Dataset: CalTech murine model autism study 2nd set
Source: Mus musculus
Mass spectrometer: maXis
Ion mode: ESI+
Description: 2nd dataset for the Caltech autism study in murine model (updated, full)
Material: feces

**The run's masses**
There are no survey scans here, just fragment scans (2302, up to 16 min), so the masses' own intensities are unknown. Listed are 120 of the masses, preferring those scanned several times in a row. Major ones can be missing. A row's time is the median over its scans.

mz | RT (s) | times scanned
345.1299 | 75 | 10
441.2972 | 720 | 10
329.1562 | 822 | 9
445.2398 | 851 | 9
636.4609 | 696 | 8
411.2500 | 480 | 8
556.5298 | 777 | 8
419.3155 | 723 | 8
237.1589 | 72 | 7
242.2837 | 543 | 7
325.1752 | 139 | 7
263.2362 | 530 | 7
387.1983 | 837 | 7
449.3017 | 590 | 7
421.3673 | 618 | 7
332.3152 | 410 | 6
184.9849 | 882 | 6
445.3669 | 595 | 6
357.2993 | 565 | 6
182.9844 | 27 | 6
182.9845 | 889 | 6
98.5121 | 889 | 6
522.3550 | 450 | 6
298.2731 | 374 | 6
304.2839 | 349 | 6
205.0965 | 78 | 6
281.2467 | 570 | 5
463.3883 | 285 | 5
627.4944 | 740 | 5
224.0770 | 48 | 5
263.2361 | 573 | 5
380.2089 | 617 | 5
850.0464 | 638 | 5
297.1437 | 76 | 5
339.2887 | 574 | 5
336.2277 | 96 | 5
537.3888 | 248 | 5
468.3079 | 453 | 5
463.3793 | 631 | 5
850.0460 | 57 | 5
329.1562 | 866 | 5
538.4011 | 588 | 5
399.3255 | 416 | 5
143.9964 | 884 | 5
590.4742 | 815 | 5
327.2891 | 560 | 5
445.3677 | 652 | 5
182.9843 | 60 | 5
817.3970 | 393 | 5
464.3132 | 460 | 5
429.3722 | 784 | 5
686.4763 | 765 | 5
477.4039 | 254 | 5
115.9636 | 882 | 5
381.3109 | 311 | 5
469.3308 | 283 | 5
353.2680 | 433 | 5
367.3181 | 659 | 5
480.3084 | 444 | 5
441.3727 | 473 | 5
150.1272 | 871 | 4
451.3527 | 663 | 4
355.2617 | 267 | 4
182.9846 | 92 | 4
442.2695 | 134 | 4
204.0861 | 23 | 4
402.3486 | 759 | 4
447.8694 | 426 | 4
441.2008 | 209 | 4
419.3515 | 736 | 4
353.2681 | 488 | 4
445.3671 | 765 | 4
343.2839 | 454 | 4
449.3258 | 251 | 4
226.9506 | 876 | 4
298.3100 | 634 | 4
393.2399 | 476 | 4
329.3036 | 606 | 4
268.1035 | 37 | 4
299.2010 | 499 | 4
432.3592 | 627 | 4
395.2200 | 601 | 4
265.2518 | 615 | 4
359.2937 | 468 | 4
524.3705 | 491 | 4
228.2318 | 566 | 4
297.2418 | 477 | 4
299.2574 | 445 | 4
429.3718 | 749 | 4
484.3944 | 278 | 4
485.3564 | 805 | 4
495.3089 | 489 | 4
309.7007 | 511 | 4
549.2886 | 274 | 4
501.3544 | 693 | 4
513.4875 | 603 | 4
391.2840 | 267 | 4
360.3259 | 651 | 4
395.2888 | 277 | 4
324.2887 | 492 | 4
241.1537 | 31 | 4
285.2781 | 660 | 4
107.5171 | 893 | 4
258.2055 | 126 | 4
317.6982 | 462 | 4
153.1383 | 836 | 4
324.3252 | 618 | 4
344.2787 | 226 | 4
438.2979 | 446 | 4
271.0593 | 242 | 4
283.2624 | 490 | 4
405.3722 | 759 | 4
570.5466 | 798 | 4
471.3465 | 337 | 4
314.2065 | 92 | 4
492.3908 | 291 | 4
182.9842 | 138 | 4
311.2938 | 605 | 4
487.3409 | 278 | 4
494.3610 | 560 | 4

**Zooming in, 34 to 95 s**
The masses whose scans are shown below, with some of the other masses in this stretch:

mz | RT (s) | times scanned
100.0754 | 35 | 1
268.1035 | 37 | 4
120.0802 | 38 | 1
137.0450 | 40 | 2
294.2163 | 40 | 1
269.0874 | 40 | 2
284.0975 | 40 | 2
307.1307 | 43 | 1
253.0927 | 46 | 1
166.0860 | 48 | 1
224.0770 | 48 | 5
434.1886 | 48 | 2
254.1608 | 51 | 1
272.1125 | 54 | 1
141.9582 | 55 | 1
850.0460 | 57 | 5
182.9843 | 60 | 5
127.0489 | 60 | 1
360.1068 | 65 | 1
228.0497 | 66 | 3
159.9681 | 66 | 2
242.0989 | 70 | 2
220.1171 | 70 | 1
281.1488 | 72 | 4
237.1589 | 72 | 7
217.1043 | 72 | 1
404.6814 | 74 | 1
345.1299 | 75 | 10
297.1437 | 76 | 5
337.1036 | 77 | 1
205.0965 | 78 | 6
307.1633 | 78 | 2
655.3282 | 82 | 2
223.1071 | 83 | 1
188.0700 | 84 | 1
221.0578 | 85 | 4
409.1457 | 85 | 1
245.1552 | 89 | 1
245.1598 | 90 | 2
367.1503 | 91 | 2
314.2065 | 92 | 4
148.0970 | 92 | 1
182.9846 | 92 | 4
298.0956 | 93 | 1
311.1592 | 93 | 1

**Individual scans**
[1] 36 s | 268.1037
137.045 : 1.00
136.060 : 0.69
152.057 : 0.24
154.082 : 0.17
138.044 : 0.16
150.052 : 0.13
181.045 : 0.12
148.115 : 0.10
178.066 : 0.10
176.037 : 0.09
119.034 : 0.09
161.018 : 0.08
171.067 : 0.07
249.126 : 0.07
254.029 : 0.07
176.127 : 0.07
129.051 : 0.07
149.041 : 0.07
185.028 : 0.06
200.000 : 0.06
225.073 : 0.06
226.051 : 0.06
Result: Tentative composition C10H14N5O4+.
Peaks: 137.045: C5H5N4O+ (C5H9NO3 lost); 150.052: C6H6N4O+•; 152.057: C5H6N5O+ (C5H8O3 lost)
Structure candidates for C10H13N5O4 [M+H]+, most likely first: Adenosine, Nc1ncnc2c1ncn2C1OC(CO)C(O)C1O (0.06); 2-(6-aminopurin-9-yl)-5-(hydroxymethyl)oxolane-2,4-diol, Nc1ncnc2c1ncn2C1(O)CC(O)C(CO)O1 (0.03); 2-(hydroxymethyl)-5-(2-imino-1H-purin-9-yl)oxolane-3,4-diol, N=c1nc2c(c[nH]1)ncn2C1OC(CO)C(O)C1O (0.03); other (0.88)

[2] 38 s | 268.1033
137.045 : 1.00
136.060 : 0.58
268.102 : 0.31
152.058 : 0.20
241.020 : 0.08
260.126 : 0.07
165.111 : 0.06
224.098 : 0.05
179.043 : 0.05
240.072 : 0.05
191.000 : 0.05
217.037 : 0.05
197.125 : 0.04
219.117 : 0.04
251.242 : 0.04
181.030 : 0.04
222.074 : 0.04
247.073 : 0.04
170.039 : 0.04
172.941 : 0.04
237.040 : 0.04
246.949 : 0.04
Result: C10H14N5O4+; most likely C10H13N5O4 as [M+H]+. No structure assigned. A better scan would help confirm this.
Peaks: 137.045: C5H5N4O+ (C5H9NO3 lost); 152.058: C7H8N2O2+•; 179.043: C8H7N2O3+ (C2H7N3O lost); 240.072: C8H10N5O4+ (C2H4 lost); 268.102: C10H14N5O4+ precursor
Structure candidates for C10H13N5O4 [M+H]+, most likely first: Adenosine, Nc1ncnc2c1ncn2C1OC(CO)C(O)C1O (0.23); other (0.77)

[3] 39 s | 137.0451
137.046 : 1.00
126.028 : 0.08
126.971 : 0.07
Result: Tentative composition C5H5N4O+. A better scan would help confirm this.

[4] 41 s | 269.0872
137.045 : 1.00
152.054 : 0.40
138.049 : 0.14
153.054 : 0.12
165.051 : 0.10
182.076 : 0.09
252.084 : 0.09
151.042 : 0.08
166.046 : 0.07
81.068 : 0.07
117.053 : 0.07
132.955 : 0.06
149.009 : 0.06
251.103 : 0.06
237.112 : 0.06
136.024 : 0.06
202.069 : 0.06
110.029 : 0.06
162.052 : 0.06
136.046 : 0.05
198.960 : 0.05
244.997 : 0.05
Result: C10H13N4O5+; most likely C10H12N4O5 as [M+H]+. No structure assigned.
Peaks: 117.053: C5H9O3+ (C5H4N4O2 lost); 136.024: C3H6NO5+ (C7H7N3 lost); 152.054: C4H10NO5+ (C6H3N3 lost); 153.054: C8H9O3+ (C2H4N4O2 lost); 165.051: C4H9N2O5+ (C6H4N2 lost); 166.046: C3H8N3O5+ (C7H5N lost)
Structure candidates for C10H12N4O5 [M+H]+, most likely first: Allopurinol riboside, OCC1OC(n2ncc3c(O)ncnc32)C(O)C1O (0.13); Inosine, O=c1nc[nH]c2c1ncn2C1OC(CO)C(O)C1O (0.05); other (0.82)

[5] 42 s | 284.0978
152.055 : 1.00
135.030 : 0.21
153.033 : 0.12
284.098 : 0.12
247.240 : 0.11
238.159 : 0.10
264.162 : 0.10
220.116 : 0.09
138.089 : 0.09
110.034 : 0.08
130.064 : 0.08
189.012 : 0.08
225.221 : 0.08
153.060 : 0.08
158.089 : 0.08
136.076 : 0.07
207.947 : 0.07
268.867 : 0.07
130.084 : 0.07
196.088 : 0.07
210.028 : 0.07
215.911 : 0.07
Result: Tentative composition C10H14N5O5+. Likely class: Purine nucleosides.
Peaks: 110.034: C4H4N3O+ (C6H10N2O4 lost); 135.030: C5H3N4O+ (C5H11NO4 lost); 136.076: C8H10NO+ (C2H4N4O4 lost); 284.098: C10H14N5O5+ precursor
Structure candidates for C10H13N5O5 [M+H]+, most likely first: Guanosine, Nc1nc2c(ncn2C2OC(CO)C(O)C2O)c(=O)[nH]1 (0.26); other (0.74)

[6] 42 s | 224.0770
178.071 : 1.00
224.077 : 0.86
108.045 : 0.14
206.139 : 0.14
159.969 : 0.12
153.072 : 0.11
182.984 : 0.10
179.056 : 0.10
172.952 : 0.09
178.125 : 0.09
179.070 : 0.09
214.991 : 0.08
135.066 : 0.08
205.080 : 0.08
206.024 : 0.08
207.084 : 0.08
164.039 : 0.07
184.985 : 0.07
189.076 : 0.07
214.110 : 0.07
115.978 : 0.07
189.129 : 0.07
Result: Neutral losses: CH2O2 to 178.071. Candidate ion formulas, none certain: C7H14NO7+ 0.14. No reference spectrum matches.

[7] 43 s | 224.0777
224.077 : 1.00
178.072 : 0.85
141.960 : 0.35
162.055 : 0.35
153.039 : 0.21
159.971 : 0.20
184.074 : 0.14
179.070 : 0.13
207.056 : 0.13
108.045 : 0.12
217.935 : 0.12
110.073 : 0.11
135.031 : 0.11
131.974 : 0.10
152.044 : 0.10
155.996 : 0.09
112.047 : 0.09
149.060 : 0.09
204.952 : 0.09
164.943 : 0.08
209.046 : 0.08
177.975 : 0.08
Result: Tentative composition C8H10N5O3+. The call may need more than this one scan.

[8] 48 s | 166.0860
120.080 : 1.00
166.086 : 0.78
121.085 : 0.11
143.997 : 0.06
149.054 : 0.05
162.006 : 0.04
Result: Tentatively Phenylalanine, NC(Cc1ccccc1)C(=O)O (C9H11NO2, [M+H]+). A better scan would help confirm this.
Peaks: 120.080: C8H10N+ (CH2O2 lost); 166.086: C9H12NO2+ precursor
Structure candidates for C9H11NO2 [M+H]+, most likely first: Phenylalanine, NC(Cc1ccccc1)C(=O)O (0.69); other (0.31)

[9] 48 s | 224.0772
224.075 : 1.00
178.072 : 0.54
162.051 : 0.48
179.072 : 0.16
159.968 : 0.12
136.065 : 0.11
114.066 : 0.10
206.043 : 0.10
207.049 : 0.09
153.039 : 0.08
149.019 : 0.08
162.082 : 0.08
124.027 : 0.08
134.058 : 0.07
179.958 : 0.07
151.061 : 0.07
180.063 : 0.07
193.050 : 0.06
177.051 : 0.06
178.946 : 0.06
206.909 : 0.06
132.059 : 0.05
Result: Neutral losses: NH3 to 207.049, CH2O2 to 178.072. Formula: undetermined. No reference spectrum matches.

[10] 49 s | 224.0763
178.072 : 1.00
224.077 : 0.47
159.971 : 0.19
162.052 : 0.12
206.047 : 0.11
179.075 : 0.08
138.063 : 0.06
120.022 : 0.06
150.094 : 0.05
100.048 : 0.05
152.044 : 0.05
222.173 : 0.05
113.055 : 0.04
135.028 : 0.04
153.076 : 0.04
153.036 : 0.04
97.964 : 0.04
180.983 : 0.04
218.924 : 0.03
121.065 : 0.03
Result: Formula: undetermined. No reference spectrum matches.

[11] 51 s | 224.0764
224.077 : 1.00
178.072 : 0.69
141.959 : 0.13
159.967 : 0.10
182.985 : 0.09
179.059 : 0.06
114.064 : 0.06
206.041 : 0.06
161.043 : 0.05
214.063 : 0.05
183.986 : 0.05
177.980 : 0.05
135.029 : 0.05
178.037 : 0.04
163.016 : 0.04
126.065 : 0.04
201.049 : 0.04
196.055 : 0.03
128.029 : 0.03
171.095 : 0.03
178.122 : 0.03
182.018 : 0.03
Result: Candidate ion formulas, none certain: C7H14NO7+ 0.29. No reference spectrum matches.

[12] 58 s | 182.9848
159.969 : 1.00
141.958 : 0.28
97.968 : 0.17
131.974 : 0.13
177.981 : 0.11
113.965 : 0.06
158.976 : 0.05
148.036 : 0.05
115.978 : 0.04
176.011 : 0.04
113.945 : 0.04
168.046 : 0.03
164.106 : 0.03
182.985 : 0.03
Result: Likely inorganic or metal-containing ion.

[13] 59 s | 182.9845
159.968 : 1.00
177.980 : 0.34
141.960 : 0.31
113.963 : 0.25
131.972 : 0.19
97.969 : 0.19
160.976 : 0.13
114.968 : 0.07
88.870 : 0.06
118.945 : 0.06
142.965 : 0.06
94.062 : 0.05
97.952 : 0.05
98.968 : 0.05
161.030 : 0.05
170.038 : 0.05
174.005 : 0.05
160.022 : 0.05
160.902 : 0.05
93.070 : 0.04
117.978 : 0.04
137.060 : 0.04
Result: Likely inorganic or metal-containing ion.

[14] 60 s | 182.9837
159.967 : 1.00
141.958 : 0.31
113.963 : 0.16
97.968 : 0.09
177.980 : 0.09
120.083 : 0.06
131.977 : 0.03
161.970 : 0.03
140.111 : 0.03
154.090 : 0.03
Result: Likely inorganic or metal-containing ion.

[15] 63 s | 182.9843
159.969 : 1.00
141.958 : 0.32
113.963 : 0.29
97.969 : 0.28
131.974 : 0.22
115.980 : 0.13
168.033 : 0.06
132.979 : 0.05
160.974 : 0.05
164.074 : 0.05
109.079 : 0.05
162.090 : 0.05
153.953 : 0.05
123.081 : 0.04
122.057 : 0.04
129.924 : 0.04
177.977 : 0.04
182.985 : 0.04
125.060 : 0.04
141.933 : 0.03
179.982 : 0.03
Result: Likely inorganic or metal-containing ion.

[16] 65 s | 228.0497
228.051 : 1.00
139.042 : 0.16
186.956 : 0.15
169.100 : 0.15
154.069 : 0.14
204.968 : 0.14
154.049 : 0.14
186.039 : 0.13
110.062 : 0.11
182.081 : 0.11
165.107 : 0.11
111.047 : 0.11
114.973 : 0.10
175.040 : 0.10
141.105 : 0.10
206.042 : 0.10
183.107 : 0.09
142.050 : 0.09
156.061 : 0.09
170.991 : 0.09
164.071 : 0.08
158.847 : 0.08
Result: Tentative composition C9H10NO6+. A better scan would help confirm this.

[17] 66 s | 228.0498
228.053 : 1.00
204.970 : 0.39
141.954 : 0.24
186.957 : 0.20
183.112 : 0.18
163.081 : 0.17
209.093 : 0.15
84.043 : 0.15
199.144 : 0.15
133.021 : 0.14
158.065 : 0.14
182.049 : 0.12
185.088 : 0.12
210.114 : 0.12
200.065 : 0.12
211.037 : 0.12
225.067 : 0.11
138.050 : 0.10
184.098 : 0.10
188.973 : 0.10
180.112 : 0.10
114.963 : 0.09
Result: Formula: undetermined. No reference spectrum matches.

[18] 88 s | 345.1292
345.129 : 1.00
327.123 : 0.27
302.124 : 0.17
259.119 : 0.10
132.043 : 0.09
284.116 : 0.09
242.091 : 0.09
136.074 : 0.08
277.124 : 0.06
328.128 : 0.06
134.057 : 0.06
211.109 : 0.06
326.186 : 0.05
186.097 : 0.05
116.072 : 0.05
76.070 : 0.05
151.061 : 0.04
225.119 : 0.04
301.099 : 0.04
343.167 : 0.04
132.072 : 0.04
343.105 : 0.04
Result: Formula: undetermined. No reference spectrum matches.

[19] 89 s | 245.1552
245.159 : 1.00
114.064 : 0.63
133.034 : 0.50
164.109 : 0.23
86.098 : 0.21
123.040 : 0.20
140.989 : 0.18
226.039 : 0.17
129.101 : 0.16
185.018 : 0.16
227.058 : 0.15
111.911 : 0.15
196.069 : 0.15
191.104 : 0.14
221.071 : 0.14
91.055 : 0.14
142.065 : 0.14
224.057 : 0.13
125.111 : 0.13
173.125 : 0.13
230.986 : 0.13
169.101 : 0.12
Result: By mass alone: 169.101 C13H13+, 91.055 C7H7+. Formula: undetermined. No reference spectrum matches.

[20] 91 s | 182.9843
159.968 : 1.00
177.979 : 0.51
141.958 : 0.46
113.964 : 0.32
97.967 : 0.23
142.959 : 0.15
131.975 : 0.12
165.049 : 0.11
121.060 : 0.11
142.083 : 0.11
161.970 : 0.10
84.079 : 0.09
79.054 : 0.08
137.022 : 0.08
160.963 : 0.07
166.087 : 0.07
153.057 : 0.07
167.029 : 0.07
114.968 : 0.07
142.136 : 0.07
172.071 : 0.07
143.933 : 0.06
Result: Likely inorganic or metal-containing ion.

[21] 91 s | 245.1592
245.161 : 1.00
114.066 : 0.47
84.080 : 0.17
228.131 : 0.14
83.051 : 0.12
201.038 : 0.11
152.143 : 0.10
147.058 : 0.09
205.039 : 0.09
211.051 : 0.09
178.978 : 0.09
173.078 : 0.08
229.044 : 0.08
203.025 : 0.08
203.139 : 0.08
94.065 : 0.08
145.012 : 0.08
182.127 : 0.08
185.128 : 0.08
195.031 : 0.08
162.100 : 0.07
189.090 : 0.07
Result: Tentative composition C10H21N4O3+. A better scan would help confirm this.

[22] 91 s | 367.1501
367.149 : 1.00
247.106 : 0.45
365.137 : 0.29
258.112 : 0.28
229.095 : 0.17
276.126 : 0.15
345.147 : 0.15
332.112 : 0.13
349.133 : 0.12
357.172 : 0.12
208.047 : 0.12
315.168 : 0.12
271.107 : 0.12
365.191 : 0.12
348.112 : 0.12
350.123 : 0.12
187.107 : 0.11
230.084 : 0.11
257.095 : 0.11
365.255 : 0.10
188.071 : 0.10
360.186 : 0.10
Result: Ion formula C17H23N2O7+; adduct and structure open. A better scan would help confirm this.

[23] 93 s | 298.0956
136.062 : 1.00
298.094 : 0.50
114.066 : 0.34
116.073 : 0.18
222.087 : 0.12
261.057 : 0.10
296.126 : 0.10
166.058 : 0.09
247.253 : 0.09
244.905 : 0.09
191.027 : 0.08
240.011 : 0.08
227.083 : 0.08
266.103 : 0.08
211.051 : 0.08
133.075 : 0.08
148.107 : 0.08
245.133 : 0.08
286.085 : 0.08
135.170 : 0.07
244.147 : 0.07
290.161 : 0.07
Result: Tentatively 5'-methylthioadenosine, CSCC1OC(n2cnc3c(N)ncnc32)C(O)C1O (C11H15N5O3S, [M+H]+). A better scan would help confirm this.
Peaks: 114.066: C4H8N3O+ (C7H8N2O2S lost); 133.075: C8H9N2+ (C3H7N3O3S lost); 136.062: C5H6N5+ (C6H10O3S lost); 191.027: C9H7N2OS+ (C2H9N3O2 lost); 222.087: C10H12N3O3+ (CH4N2S lost); 227.083: C10H15N2O2S+ (CHN3O lost); 298.094: C11H16N5O3S+ precursor
Structure candidates for C11H15N5O3S [M+H]+, most likely first: 5'-methylthioadenosine, CSCC1OC(n2cnc3c(N)ncnc32)C(O)C1O (0.63); other (0.37)

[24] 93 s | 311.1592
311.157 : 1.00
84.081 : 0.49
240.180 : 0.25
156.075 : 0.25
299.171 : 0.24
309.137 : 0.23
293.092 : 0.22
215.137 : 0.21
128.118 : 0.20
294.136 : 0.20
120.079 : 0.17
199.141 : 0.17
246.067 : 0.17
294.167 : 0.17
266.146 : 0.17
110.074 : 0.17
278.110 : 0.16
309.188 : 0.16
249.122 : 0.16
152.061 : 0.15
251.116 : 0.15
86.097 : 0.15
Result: Tentative composition C15H23N2O5+. The call may need more than this one scan.

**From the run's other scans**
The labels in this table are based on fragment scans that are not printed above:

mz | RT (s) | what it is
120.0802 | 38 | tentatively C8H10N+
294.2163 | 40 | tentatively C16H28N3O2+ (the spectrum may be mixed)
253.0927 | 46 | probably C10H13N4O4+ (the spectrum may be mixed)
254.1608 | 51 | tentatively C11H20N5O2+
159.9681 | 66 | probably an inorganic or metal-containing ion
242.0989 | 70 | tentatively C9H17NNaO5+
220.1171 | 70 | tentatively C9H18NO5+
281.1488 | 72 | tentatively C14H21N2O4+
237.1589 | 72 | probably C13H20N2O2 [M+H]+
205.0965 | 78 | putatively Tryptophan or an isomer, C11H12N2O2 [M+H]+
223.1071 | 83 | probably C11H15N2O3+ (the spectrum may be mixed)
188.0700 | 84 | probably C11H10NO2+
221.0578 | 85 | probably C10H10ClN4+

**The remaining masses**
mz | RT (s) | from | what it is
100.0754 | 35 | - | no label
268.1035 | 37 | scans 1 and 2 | probably C10H13N5O4 [M+H]+
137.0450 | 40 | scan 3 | tentatively C5H5N4O+
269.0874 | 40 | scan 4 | probably C10H12N4O5 [M+H]+
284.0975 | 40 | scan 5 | tentatively C10H14N5O5+
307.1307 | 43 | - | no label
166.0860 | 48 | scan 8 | tentatively Phenylalanine, C9H11NO2 [M+H]+
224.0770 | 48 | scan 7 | tentatively C8H10N5O3+
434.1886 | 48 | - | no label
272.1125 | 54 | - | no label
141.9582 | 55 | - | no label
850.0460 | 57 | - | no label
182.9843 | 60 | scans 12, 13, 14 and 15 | probably an inorganic or metal-containing ion
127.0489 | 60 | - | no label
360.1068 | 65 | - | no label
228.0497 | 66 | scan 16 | tentatively C9H10NO6+
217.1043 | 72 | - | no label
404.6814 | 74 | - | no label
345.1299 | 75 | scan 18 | no label
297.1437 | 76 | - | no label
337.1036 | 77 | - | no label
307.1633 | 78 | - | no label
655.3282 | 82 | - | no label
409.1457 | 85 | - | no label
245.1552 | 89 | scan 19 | no label
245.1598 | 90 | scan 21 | tentatively C10H21N4O3+
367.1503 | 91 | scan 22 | probably C17H23N2O7+
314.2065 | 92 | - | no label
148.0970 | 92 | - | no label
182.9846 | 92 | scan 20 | probably an inorganic or metal-containing ion
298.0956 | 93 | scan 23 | tentatively 5'-methylthioadenosine, C11H15N5O3S [M+H]+
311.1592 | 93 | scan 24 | tentatively C15H23N2O5+